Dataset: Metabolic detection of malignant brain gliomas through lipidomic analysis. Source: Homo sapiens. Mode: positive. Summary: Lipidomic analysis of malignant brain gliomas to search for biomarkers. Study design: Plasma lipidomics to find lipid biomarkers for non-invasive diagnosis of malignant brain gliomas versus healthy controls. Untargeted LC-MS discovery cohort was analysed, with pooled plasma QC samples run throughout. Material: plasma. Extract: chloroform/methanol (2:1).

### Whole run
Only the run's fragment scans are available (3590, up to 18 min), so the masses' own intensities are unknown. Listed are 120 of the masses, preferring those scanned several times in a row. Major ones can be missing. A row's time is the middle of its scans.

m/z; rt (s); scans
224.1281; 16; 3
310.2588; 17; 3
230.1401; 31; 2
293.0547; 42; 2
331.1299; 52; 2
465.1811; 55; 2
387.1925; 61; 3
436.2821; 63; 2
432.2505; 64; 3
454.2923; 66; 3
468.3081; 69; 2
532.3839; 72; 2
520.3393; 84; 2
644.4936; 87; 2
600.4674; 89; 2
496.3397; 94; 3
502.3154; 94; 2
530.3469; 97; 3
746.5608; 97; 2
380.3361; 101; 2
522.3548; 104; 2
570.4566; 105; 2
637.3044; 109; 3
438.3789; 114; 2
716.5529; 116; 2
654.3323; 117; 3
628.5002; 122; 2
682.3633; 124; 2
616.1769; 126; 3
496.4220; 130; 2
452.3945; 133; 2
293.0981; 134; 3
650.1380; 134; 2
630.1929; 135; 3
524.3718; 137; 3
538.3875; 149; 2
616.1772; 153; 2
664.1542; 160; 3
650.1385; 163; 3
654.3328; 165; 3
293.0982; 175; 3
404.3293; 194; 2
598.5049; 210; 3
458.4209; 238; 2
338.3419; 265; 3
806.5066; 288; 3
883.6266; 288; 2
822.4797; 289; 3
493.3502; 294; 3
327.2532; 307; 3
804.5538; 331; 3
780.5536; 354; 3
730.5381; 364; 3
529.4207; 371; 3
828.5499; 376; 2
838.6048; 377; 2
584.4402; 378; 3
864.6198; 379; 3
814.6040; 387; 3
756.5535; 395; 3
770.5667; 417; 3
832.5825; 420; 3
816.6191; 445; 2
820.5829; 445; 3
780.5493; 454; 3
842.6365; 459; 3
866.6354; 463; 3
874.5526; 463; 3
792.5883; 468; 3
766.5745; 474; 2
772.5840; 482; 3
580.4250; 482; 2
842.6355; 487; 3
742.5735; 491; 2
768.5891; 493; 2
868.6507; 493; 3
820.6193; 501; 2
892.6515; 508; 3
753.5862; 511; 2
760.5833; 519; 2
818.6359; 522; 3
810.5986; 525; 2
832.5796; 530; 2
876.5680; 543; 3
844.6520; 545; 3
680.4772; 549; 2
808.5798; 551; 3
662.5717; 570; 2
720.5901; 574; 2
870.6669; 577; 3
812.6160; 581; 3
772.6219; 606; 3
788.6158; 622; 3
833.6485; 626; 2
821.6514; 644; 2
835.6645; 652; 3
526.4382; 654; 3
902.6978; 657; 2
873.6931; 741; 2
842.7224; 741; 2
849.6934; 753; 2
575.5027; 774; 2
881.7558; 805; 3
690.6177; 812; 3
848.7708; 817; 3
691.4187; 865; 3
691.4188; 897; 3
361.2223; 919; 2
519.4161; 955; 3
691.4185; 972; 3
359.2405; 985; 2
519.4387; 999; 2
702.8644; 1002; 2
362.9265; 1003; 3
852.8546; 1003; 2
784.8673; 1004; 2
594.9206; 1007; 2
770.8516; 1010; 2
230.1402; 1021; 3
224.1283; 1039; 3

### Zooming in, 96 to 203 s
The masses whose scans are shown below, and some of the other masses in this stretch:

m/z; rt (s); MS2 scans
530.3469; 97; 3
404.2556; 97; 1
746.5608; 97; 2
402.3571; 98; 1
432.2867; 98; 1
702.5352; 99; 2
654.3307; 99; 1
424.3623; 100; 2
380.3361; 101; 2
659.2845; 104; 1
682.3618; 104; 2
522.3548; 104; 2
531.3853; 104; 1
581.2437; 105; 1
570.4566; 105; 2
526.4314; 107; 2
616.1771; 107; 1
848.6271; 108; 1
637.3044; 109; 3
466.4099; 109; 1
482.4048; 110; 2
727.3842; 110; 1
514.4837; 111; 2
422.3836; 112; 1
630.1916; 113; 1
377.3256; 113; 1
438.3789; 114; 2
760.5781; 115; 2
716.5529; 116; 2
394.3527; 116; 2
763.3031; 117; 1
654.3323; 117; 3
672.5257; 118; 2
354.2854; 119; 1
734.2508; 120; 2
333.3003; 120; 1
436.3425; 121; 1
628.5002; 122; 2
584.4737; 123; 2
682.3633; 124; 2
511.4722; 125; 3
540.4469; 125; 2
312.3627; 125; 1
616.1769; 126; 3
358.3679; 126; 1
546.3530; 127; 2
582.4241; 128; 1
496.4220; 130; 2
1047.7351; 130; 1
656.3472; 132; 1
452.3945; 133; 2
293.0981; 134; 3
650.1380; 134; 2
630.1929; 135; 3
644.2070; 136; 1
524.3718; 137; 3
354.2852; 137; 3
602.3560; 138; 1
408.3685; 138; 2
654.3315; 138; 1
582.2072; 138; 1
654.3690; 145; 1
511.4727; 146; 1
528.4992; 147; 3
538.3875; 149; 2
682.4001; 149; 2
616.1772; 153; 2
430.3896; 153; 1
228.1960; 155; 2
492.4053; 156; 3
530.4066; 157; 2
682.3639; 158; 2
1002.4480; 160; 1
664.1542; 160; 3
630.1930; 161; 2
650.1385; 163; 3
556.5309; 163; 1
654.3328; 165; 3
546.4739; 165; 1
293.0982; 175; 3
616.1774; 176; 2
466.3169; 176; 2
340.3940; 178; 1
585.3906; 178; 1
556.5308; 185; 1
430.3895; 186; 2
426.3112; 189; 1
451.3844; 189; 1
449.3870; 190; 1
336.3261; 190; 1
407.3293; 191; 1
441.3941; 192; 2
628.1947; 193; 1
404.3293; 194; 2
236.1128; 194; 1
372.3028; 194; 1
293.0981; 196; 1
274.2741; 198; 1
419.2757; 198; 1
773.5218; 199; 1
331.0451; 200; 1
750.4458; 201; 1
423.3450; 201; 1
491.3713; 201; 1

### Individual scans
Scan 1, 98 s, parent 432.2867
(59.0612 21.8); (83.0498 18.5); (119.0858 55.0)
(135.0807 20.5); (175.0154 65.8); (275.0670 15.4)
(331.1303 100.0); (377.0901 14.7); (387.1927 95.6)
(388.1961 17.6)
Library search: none. Formula: undetermined. Low-mass fragments fit 119.0858 C9H11+, 83.0498 C5H7O+, 59.0612 C2H7N2+.

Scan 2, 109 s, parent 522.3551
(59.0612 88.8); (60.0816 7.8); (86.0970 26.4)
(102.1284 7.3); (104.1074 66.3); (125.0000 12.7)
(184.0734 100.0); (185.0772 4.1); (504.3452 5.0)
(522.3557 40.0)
[M+H]+ of LPC 18:1, C26H52NO7P (rule-based lipid annotation). Double-bond position and branching are not determined.
Peaks:
- 522.3557 precursor
- 504.3452 C26H51NO6P+ (H2O lost)
- 184.0734 C5H15NO4P+
- 125.0000 C2H6O4P+
- 104.1074 C5H14NO+
- 102.1284 C6H16N+
- 86.0970 C5H12N+
- 60.0816 C3H10N+

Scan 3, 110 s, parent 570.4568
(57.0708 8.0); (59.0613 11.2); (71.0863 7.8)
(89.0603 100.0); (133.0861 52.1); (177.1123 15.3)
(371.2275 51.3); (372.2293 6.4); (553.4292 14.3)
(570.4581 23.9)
Ion C29H64NO9+, likely [M+NH4]+ of C29H60O9; structure open.
Chance of each structure for C29H60O9 [M+NH4]+:
- CCCCCCCCCCCC(C)OCCOCCOCCOCCOCCOCCOCCOCCO 0.26
- CCCCCCCCCCCCCOCCOCCOCCOCCOCCOCCOCCOCCO 0.14
- CCCCCCCCCCC(CC)OCCOCCOCCOCCOCCOCCOCCOCCO (in silico) 0.04
- CCCCCCC(CCCCCC)OCCOCCOCCOCCOCCOCCOCCOCCO (in silico) 0.03
- none of these 0.53
Peaks:
- 570.4581 precursor
- 371.2275 C16H35O9+ (C13H29N lost)
- 177.1123 C8H17O4+
- 133.0861 C6H13O3+
- 89.0603 C4H9O2+
- 71.0863 C5H11+
- 57.0708 C4H9+

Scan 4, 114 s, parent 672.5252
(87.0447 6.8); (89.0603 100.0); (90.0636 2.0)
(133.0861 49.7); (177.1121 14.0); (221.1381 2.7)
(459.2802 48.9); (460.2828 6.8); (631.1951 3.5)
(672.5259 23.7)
Ion C34H74NO11+, likely [M+NH4]+ of C34H70O11; structure open. Likely class: Organooxygen compounds.
Chance of each structure for C34H70O11 [M+NH4]+:
- CCCCCCCCCCCCCCOCCOCCOCCOCCOCCOCCOCCOCCOCCOCCO 0.28
- CCCCCCCCCCCCC(C)OCCOCCOCCOCCOCCOCCOCCOCCOCCOCCO (in silico) 0.05
- none of these 0.67
Peaks:
- 672.5259 precursor
- 459.2802 C20H43O11+
- 177.1121 C8H17O4+
- 133.0861 C6H13O3+
- 89.0603 C4H9O2+
- 87.0447 C4H7O2+

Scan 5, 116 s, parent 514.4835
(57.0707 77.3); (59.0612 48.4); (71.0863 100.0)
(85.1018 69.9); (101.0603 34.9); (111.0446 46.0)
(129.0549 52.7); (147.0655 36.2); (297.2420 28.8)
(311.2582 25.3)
Ion C31H64NO4+, likely [M+NH4]+ of C31H60O4; structure open. Likely class: Fatty Acyls.
Chance of each structure for C31H60O4 [M+NH4]+:
- 1-O-dodecyl 6-O-tridecyl hexanedioate, CCCCCCCCCCCCCOC(=O)CCCCC(=O)OCCCCCCCCCCCC 0.11
- CC(C)CCCCCCCCCCOC(=O)CCCCC(=O)OCCCCCCCCCC(C)C (in silico) 0.04
- none of these 0.85
Peaks:
- 147.0655 C6H11O4+
- 129.0549 C6H9O3+
- 111.0446 C6H7O2+
- 101.0603 C5H9O2+
- 85.1018 C6H13+
- 71.0863 C5H11+
- 57.0707 C4H9+

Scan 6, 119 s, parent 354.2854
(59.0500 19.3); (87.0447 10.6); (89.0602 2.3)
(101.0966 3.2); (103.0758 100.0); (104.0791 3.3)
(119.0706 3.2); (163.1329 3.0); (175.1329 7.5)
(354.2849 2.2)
Ion C17H40NO6+, likely [M+NH4]+ of C17H36O6; structure open.
Chance of each structure for C17H36O6 [M+NH4]+:
- CCCCOCCOCCOCOCCOCCOCCCC 0.42
- none of these 0.58
Peaks:
- 354.2849 precursor
- 175.1329 C9H19O3+
- 103.0758 C5H11O2+
- 87.0447 C4H7O2+
- 59.0500 C3H7O+

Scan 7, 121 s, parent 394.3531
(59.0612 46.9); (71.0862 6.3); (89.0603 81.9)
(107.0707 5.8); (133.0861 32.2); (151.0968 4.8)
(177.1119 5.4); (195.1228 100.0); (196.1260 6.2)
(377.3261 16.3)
Ion C21H48NO5+, likely [M+NH4]+ of C21H44O5; structure open. Likely class: Organooxygen compounds.
Chance of each structure for C21H44O5 [M+NH4]+:
- 2-[2-[2-(2-tridecoxyethoxy)ethoxy]ethoxy]ethanol, CCCCCCCCCCCCCOCCOCCOCCOCCO 0.31
- CCCCCCCCCCCC(C)OCCOCCOCCOCCO (in silico) 0.03
- none of these 0.66
Peaks:
- 377.3261 C21H45O5+ (NH3 lost)
- 195.1228 C8H19O5+ (C13H29N lost)
- 151.0968 C6H15O4+
- 107.0707 C4H11O3+
- 71.0862 C5H11+

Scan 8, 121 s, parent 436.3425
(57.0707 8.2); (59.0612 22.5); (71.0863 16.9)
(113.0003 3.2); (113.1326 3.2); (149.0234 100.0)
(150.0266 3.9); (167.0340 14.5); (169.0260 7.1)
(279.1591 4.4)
Ion C26H46NO4+, likely [M+NH4]+ of C26H42O4; structure open.
Peaks:
- 279.1591 C16H23O4+ (C10H23N lost)
- 167.0340 C8H7O4+
- 149.0234 C8H5O3+
- 71.0863 C5H11+
- 57.0707 C4H9+

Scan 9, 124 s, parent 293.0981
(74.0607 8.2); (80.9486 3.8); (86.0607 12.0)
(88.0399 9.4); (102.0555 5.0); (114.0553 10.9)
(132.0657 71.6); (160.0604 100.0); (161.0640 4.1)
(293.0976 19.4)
EDTA, C10H16N2O8, [M+H]+, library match (level 2). SMILES O=C(O)CN(CCN(CC(=O)O)CC(=O)O)CC(=O)O.
Peaks:
- 293.0976 precursor
- 160.0604 C6H10NO4+ (piece *CCN(CC(=O)O)CC(=O)O)
- 132.0657 C5H10NO3+ (C5H7NO5 lost)
- 114.0553 C5H8NO2+ (C5H9NO6 lost)
- 102.0555 C4H8NO2+ (C6H9NO6 lost)
- 88.0399 C3H6NO2+
- 86.0607 C4H8NO+
- 74.0607 C3H8NO+

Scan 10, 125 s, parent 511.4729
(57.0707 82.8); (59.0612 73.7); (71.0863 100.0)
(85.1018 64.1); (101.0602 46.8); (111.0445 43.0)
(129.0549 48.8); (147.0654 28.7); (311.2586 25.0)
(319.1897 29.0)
Ion formula C32H63O4+; adduct and structure open. Likely class: Fatty Acyls.
Peaks:
- 311.2586 C19H35O3+
- 147.0654 C6H11O4+
- 129.0549 C6H9O3+
- 111.0445 C6H7O2+
- 101.0602 C5H9O2+
- 85.1018 C6H13+
- 71.0863 C5H11+
- 57.0707 C4H9+

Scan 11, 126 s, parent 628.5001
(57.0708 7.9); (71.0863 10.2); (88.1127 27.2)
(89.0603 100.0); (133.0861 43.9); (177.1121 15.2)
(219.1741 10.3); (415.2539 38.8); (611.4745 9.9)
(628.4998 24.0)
Tentative composition C32H70NO10+.
Peaks:
- 628.4998 precursor
- 611.4745 C32H67O10+ (NH3 lost)
- 415.2539 C18H39O10+
- 219.1741 C15H23O+
- 177.1121 C8H17O4+
- 133.0861 C6H13O3+
- 89.0603 C4H9O2+
- 71.0863 C5H11+
- 57.0708 C4H9+

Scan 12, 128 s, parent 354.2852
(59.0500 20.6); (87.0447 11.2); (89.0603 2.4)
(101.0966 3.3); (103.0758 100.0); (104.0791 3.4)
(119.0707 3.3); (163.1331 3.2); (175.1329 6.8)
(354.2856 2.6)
Ion C17H40NO6+, likely [M+NH4]+ of C17H36O6; structure open. Likely class: Organooxygen compounds.
Chance of each structure for C17H36O6 [M+NH4]+:
- CCCCOCCOCCOCOCCOCCOCCCC 0.42
- none of these 0.58
Peaks:
- 354.2856 precursor
- 175.1329 C9H19O3+
- 103.0758 C5H11O2+
- 87.0447 C4H7O2+
- 59.0500 C3H7O+

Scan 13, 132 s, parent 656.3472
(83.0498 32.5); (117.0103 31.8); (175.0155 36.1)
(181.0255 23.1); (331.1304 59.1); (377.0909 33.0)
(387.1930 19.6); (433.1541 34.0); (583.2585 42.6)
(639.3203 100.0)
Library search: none. Formula: undetermined. Low-mass fragments fit 83.0498 C5H7O+.

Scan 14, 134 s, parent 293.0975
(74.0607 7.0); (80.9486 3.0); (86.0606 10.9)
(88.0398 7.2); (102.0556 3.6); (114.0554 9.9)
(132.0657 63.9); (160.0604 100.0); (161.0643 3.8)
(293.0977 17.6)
Level 2: EDTA | C10H16N2O8 | [M+H]+ | O=C(O)CN(CCN(CC(=O)O)CC(=O)O)CC(=O)O.
Peaks:
- 293.0977 precursor
- 160.0604 C6H10NO4+ (piece *CCN(CC(=O)O)CC(=O)O)
- 132.0657 C5H10NO3+ (C5H7NO5 lost)
- 114.0554 C5H8NO2+ (C5H9NO6 lost)
- 102.0556 C4H8NO2+ (C6H9NO6 lost)
- 88.0398 C3H6NO2+
- 86.0606 C4H8NO+
- 74.0607 C3H8NO+

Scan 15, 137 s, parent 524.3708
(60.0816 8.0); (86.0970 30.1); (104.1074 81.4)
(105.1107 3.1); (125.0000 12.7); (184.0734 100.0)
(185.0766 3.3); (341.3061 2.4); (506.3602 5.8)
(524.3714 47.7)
Lipid: LPC 18:0 (C26H54NO7P, [M+H]+).
Peaks:
- 524.3714 precursor
- 506.3602 C26H53NO6P+ (H2O lost)
- 184.0734 C5H15NO4P+
- 125.0000 C2H6O4P+
- 104.1074 C5H14NO+
- 86.0970 C5H12N+
- 60.0816 C3H10N+

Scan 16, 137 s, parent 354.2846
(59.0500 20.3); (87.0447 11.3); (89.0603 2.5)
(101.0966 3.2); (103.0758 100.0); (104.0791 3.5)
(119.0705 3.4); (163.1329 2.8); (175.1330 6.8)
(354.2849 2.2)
Ion C17H40NO6+, likely [M+NH4]+ of C17H36O6; structure open. Likely class: Organooxygen compounds.
Chance of each structure for C17H36O6 [M+NH4]+:
- CCCCOCCOCCOCOCCOCCOCCCC 0.42
- none of these 0.58
Peaks:
- 354.2849 precursor
- 175.1330 C9H19O3+
- 103.0758 C5H11O2+
- 87.0447 C4H7O2+
- 59.0500 C3H7O+

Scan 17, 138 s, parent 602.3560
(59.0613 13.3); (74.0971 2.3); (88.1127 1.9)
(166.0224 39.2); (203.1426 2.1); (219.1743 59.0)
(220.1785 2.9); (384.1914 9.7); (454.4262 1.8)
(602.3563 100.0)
Likely Cn1c(=O)n(Cc2cc(C(C)(C)C)c(O)c(C(C)(C)C)c2)c(=O)n(Cc2cc(C(C)(C)C)c(O)c(C(C)(C)C)c2)c1=O (C34H49N3O5, [M+Na]+).
Chance of each structure for C34H49N3O5 [M+Na]+:
- Cn1c(=O)n(Cc2cc(C(C)(C)C)c(O)c(C(C)(C)C)c2)c(=O)n(Cc2cc(C(C)(C)C)c(O)c(C(C)(C)C)c2)c1=O 0.75
- none of these 0.25
Peaks:
- 602.3563 precursor
- 166.0224 C4H5N3NaO3+
- 59.0613 C2H7N2+

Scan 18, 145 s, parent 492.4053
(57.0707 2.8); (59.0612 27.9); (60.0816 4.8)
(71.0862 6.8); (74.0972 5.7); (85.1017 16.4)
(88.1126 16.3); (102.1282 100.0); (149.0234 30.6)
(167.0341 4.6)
Ion formula C30H54NO4+; adduct and structure open.
Peaks:
- 167.0341 C8H7O4+
- 149.0234 C8H5O3+
- 85.1017 C6H13+
- 71.0862 C5H11+

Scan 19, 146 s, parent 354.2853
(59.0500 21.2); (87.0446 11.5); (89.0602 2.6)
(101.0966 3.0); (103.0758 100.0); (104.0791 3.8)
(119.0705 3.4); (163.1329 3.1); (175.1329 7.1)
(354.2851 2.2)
Ion C17H40NO6+, likely [M+NH4]+ of C17H36O6; structure open.
Chance of each structure for C17H36O6 [M+NH4]+:
- CCCCOCCOCCOCOCCOCCOCCCC 0.42
- none of these 0.58
Peaks:
- 354.2851 precursor
- 175.1329 C9H19O3+
- 103.0758 C5H11O2+
- 87.0446 C4H7O2+
- 59.0500 C3H7O+

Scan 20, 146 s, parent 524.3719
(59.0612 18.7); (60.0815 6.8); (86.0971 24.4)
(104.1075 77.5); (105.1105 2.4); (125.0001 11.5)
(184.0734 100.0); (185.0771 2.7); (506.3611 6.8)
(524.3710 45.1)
[M+H]+ of LPC 18:0, C26H54NO7P (rule-based lipid annotation).
Peaks:
- 524.3710 precursor
- 506.3611 C26H53NO6P+ (H2O lost)
- 184.0734 C5H15NO4P+
- 125.0001 C2H6O4P+
- 104.1075 C5H14NO+
- 86.0971 C5H12N+
- 60.0815 C3H10N+

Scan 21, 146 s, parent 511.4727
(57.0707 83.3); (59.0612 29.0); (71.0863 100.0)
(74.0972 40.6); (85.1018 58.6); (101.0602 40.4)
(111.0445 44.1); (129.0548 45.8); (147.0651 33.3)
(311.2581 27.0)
Ion formula C32H63O4+; adduct and structure open. Likely class: Fatty Acyls.
Peaks:
- 311.2581 C19H35O3+
- 147.0651 C6H11O4+
- 129.0548 C6H9O3+
- 111.0445 C6H7O2+
- 101.0602 C5H9O2+
- 85.1018 C6H13+
- 71.0863 C5H11+
- 57.0707 C4H9+

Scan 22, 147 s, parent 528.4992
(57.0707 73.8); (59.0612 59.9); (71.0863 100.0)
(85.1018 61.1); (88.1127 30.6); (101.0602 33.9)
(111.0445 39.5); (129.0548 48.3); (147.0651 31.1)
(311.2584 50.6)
Ion formula C32H66NO4+; adduct and structure open. Likely class: Fatty Acyls.
Peaks:
- 147.0651 C6H11O4+
- 129.0548 C6H9O3+
- 111.0445 C6H7O2+
- 101.0602 C5H9O2+
- 85.1018 C6H13+
- 71.0863 C5H11+
- 57.0707 C4H9+

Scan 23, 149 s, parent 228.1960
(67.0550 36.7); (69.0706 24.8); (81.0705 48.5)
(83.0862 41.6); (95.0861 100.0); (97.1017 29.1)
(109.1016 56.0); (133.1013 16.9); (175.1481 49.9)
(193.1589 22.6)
Ion formula C13H26NO2+; adduct and structure open.
Peaks:
- 193.1589 C13H21O+ (H2O + NH3 lost)
- 175.1481 C13H19+ (2 H2O + NH3 lost)
- 133.1013 C10H13+
- 109.1016 C8H13+ (C5H13NO2 lost)
- 97.1017 C7H13+ (C6H13NO2 lost)
- 95.0861 C7H11+ (C6H15NO2 lost)
- 83.0862 C6H11+ (C7H15NO2 lost)
- 81.0705 C6H9+ (C7H17NO2 lost)
- 69.0706 C5H9+ (C8H17NO2 lost)
- 67.0550 C5H7+ (C8H19NO2 lost)

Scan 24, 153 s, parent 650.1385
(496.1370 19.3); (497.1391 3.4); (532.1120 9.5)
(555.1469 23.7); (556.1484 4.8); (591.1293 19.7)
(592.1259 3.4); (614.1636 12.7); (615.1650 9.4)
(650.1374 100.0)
The ion is best explained as C33H22ClFN7O5+.
Peaks:
- 650.1374 precursor
- 615.1650 C33H22FN7O5+•
- 614.1636 C33H21FN7O5+ (HCl lost)
- 592.1259 C31H21ClN6O5+•

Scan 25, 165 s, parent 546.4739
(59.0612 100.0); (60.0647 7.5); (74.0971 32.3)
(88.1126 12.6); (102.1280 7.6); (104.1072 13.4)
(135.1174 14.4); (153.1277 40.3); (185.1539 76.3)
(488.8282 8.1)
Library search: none. Formula: undetermined. Low-mass fragments fit 135.1174 C10H15+, 104.1072 C5H14NO+, 102.1280 C6H16N+, 88.1126 C5H14N+, 74.0971 C4H12N+, 59.0612 C2H7N2+.

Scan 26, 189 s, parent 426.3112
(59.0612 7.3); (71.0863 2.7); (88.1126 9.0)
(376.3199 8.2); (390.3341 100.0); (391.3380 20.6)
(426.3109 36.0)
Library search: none. Formula: undetermined. Low-mass fragments fit 88.1126 C5H14N+, 59.0612 C2H7N2+.

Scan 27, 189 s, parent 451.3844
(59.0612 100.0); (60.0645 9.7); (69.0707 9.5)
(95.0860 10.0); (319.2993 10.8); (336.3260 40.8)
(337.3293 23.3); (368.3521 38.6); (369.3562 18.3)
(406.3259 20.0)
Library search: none. Formula: undetermined. Low-mass fragments fit 95.0860 C7H11+, 69.0707 C5H9+, 59.0612 C2H7N2+.

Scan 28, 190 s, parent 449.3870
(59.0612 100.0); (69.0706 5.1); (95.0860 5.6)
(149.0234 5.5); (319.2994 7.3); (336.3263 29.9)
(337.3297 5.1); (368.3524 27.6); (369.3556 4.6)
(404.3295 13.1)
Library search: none. Formula: undetermined. Neutral losses: C2H7N to 404.3295. Low-mass fragments fit 95.0860 C7H11+, 69.0706 C5H9+, 59.0612 C2H7N2+.

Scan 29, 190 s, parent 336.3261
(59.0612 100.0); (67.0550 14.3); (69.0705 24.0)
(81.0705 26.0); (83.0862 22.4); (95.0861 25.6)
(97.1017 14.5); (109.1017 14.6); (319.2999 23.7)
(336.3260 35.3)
Ion formula C22H42NO+; adduct and structure open. A better scan would help confirm this.
Peaks:
- 336.3260 precursor
- 319.2999 C22H39O+ (NH3 lost)
- 109.1017 C8H13+
- 97.1017 C7H13+
- 95.0861 C7H11+
- 83.0862 C6H11+
- 81.0705 C6H9+
- 69.0705 C5H9+
- 67.0550 C5H7+

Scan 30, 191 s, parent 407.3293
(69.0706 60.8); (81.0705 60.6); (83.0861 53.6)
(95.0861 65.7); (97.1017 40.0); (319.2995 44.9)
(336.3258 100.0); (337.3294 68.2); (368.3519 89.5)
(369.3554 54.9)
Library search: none. Formula: undetermined. Low-mass fragments fit 97.1017 C7H13+, 95.0861 C7H11+, 83.0861 C6H11+, 81.0705 C6H9+, 69.0706 C5H9+.

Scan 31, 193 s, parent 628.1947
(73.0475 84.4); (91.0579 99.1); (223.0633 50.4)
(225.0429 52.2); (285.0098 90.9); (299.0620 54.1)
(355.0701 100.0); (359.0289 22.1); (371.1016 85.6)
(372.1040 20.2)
Reads as siloxane background ion.

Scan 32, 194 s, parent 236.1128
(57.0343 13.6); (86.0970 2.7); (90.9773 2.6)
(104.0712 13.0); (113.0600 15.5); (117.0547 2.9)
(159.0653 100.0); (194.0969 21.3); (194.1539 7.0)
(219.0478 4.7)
[M+NH4]+ of C9H14O6; probably triacetin, CC(=O)OCC(COC(C)=O)OC(C)=O or a near isomer.
Chance of each structure for C9H14O6 [M+NH4]+:
- triacetin, CC(=O)OCC(COC(C)=O)OC(C)=O 0.41
- 1,1-diacetyloxypropan-2-yl acetate, CC(=O)OC(C)C(OC(C)=O)OC(C)=O 0.04
- none of these 0.55
Peaks:
- 159.0653 C7H11O4+ (C2H7NO2 lost)
- 113.0600 C6H9O2+ (C3H9NO4 lost)
- 57.0343 C3H5O+ (C6H13NO5 lost)

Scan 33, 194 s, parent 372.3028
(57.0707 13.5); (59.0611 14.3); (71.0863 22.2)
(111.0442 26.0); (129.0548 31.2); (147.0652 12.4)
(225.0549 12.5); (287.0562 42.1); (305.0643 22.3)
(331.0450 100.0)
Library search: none. Formula: undetermined. Low-mass fragments fit 71.0863 C5H11+, 59.0611 C2H7N2+, 57.0707 C4H9+.

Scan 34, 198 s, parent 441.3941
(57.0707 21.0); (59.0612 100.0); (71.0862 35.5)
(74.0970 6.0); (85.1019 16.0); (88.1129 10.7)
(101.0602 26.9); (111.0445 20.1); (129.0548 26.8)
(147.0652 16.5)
Ion C27H53O4+, likely [M+H]+ of C27H52O4; structure open. Likely class: Fatty Acyls.
Chance of each structure for C27H52O4 [M+H]+:
- CCCCCCCCCCCCCOC(=O)CCCCC(=O)OCCCCCCCC (in silico) 0.14
- none of these 0.86
Peaks:
- 147.0652 C6H11O4+
- 129.0548 C6H9O3+
- 111.0445 C6H7O2+
- 101.0602 C5H9O2+
- 85.1019 C6H13+
- 71.0862 C5H11+
- 57.0707 C4H9+

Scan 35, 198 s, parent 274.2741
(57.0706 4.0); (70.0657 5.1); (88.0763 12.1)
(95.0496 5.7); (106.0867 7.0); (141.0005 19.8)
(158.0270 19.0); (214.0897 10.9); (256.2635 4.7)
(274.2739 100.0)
Ion formula C16H36NO2+; adduct and structure open.

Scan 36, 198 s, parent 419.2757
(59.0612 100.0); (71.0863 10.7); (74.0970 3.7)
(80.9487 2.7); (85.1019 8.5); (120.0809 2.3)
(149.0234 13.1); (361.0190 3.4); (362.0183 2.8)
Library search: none. Formula candidates: C20H39N2O7+, score 0.29. Low-mass fragments fit 85.1019 C6H13+, 71.0863 C5H11+, 59.0612 C2H7N2+.

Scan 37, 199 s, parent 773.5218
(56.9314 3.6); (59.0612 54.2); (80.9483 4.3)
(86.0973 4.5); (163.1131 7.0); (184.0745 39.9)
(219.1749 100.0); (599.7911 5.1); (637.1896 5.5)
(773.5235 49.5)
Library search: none. Formula: undetermined. Low-mass fragments fit 163.1131 C11H15O+, 59.0612 C2H7N2+.

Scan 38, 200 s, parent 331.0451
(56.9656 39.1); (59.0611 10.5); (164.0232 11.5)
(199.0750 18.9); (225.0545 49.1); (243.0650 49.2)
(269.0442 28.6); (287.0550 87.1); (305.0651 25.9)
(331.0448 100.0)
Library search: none. Formula: undetermined. Low-mass fragments fit 59.0611 C2H7N2+.

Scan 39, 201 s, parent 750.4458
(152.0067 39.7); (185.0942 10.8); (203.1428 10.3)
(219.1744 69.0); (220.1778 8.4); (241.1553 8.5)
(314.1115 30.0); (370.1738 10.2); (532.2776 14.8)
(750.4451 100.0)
Tentatively CC(C)(C)c1cc(Cn2c(=O)n(Cc3cc(C(C)(C)C)c(O)c(C(C)(C)C)c3)c(=O)n(Cc3cc(C(C)(C)C)c(O)c(C(C)(C)C)c3)c2=O)ccc1O (C44H61N3O6, [M+Na]+).
Chance of each structure for C44H61N3O6 [M+Na]+:
- CC(C)(C)c1cc(Cn2c(=O)n(Cc3cc(C(C)(C)C)c(O)c(C(C)(C)C)c3)c(=O)n(Cc3cc(C(C)(C)C)c(O)c(C(C)(C)C)c3)c2=O)ccc1O 0.62
- none of these 0.38
Peaks:
- 750.4451 precursor
- 532.2776 C29H39N3NaO5+
- 370.1738 C18H25N3NaO4+
- 314.1115 C14H17N3NaO4+
- 241.1553 C12H21N2O3+
- 219.1744 C15H23O+
- 185.0942 C11H14NaO+
- 152.0067 C3H3N3NaO3+

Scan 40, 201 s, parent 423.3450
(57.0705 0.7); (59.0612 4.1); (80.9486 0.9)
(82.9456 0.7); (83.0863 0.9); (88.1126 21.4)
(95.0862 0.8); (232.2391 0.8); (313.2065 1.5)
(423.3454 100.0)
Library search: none. Formula: undetermined. Low-mass fragments fit 88.1126 C5H14N+, 59.0612 C2H7N2+.

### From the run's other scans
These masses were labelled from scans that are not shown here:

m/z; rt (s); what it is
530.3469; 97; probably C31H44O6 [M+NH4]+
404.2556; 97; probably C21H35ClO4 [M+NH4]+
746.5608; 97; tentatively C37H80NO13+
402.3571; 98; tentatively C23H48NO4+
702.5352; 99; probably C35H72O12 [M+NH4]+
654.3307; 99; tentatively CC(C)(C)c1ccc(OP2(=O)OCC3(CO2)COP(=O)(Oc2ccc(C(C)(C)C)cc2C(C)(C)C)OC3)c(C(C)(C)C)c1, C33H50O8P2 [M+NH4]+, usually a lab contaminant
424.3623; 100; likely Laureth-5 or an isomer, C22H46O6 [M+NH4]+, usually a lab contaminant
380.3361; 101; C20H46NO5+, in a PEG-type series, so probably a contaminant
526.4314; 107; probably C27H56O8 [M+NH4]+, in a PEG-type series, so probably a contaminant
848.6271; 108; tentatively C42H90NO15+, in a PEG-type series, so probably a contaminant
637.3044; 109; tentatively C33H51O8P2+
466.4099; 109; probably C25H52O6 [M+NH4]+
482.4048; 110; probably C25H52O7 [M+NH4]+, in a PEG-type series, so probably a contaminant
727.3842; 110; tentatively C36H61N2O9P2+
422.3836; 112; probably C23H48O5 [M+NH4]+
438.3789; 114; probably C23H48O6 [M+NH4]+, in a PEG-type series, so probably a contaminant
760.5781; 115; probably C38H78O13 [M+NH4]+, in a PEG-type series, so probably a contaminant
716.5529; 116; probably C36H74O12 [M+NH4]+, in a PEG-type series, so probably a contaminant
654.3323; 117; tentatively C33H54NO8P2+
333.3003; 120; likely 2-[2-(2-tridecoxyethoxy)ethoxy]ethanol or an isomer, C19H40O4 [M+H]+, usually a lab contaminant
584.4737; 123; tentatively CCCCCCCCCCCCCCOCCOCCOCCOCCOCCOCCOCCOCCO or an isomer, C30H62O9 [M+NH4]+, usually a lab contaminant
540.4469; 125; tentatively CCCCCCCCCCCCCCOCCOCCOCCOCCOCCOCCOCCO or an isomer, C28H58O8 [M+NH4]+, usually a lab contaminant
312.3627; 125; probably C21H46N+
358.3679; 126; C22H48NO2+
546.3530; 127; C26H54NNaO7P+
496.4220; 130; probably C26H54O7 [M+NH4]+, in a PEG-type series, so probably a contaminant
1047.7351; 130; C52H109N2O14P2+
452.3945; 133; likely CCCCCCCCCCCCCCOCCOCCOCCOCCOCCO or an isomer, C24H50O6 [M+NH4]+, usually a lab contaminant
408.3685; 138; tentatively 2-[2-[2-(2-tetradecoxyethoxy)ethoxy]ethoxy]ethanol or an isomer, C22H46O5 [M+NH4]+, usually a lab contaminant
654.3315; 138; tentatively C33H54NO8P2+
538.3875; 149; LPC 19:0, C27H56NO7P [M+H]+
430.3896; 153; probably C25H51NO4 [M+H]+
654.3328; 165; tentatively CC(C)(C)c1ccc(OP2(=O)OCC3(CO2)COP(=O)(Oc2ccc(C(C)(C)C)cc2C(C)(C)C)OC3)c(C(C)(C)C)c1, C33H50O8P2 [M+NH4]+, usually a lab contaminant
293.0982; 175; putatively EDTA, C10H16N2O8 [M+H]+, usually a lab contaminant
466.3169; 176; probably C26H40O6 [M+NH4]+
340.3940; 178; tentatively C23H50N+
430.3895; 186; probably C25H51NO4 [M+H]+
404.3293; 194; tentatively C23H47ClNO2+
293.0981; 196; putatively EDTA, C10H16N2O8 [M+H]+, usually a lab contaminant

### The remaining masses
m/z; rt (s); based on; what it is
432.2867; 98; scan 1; unlabelled
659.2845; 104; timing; probably [M+Na]+ of the molecule that gives 654.3307 (C33H50O8P2), usually a lab contaminant
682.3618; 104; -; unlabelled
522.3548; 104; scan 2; LPC 18:1, C26H52NO7P [M+H]+
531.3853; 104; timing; probably [M+Na]+ of the molecule that gives 526.4314 (C27H56O8), in a PEG-type series, so probably a contaminant
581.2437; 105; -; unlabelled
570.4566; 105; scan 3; probably C29H60O9 [M+NH4]+, in a PEG-type series, so probably a contaminant
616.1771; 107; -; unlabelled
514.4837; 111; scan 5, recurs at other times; probably C31H60O4 [M+NH4]+ (perhaps background, or a peak's tail)
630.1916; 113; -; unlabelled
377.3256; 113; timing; probably [M+H]+ of the molecule that gives 394.3527 (C21H44O5), in a PEG-type series, so probably a contaminant
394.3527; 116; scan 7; probably C21H44O5 [M+NH4]+, in a PEG-type series, so probably a contaminant
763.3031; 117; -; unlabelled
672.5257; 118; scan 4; probably C34H70O11 [M+NH4]+, in a PEG-type series, so probably a contaminant
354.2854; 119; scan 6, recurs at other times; probably C17H36O6 [M+NH4]+ (perhaps background, or a peak's tail)
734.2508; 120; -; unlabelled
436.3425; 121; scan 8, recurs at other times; probably C26H42O4 [M+NH4]+ (perhaps background, or a peak's tail)
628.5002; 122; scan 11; tentatively C32H70NO10+, in a PEG-type series, so probably a contaminant
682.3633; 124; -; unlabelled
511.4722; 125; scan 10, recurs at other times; C32H63O4+ (perhaps background, or a peak's tail)
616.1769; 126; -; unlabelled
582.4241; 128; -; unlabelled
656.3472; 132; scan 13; unlabelled
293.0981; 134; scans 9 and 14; putatively EDTA, C10H16N2O8 [M+H]+, usually a lab contaminant
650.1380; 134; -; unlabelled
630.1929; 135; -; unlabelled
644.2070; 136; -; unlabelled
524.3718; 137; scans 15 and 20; LPC 18:0, C26H54NO7P [M+H]+
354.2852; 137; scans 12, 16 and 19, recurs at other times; probably C17H36O6 [M+NH4]+ (perhaps background, or a peak's tail)
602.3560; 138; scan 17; likely Cn1c(=O)n(Cc2cc(C(C)(C)C)c(O)c(C(C)(C)C)c2)c(=O)n(Cc2cc(C(C)(C)C)c(O)c(C(C)(C)C)c2)c1=O, C34H49N3O5 [M+Na]+, usually a lab contaminant
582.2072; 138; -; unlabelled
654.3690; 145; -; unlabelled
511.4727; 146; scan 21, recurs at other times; C32H63O4+ (perhaps background, or a peak's tail)
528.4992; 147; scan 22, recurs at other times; C32H66NO4+ (perhaps background, or a peak's tail)
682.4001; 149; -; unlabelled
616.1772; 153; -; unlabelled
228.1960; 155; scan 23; C13H26NO2+
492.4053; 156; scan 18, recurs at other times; C30H54NO4+ (perhaps background, or a peak's tail)
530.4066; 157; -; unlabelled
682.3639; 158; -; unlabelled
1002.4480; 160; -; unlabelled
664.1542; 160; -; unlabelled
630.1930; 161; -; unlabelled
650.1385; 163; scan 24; C33H22ClFN7O5+
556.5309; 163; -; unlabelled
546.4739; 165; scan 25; unlabelled
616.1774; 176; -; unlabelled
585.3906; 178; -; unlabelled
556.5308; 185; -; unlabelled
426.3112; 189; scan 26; unlabelled
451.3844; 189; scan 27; unlabelled
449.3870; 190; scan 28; unlabelled
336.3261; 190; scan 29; probably C22H42NO+
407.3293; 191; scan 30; unlabelled
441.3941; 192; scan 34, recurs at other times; probably C27H52O4 [M+H]+ (perhaps background, or a peak's tail)
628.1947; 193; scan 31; probably a siloxane background ion
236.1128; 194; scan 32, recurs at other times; likely triacetin or an isomer, C9H14O6 [M+NH4]+ (perhaps background, or a peak's tail)
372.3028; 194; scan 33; unlabelled
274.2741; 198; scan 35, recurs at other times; probably C16H36NO2+ (perhaps background, or a peak's tail)
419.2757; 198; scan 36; unlabelled
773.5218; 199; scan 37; unlabelled
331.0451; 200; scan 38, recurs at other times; unlabelled (perhaps background, or a peak's tail)
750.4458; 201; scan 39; tentatively CC(C)(C)c1cc(Cn2c(=O)n(Cc3cc(C(C)(C)C)c(O)c(C(C)(C)C)c3)c(=O)n(Cc3cc(C(C)(C)C)c(O)c(C(C)(C)C)c3)c2=O)ccc1O, C44H61N3O6 [M+Na]+, usually a lab contaminant
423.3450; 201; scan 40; unlabelled
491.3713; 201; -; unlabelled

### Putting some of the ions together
- At 99 s, 2 masses probably come from one molecule, tentatively CC(C)(C)c1ccc(OP2(=O)OCC3(CO2)COP(=O)(Oc2ccc(C(C)(C)C)cc2C(C)(C)C)OC3)c(C(C)(C)C)c1 (C33H50O8P2), usually a lab contaminant: 654.3307 [M+NH4]+ and 659.2845 [M+Na]+.
- At 107 s, 2 masses probably come from one molecule, C27H56O8, in a PEG-type series, so probably a contaminant: 526.4314 [M+NH4]+ and 531.3853 [M+Na]+.
- At 116 s, 2 masses probably come from one molecule, C21H44O5, in a PEG-type series, so probably a contaminant: 394.3527 [M+NH4]+ and 377.3256 [M+H]+.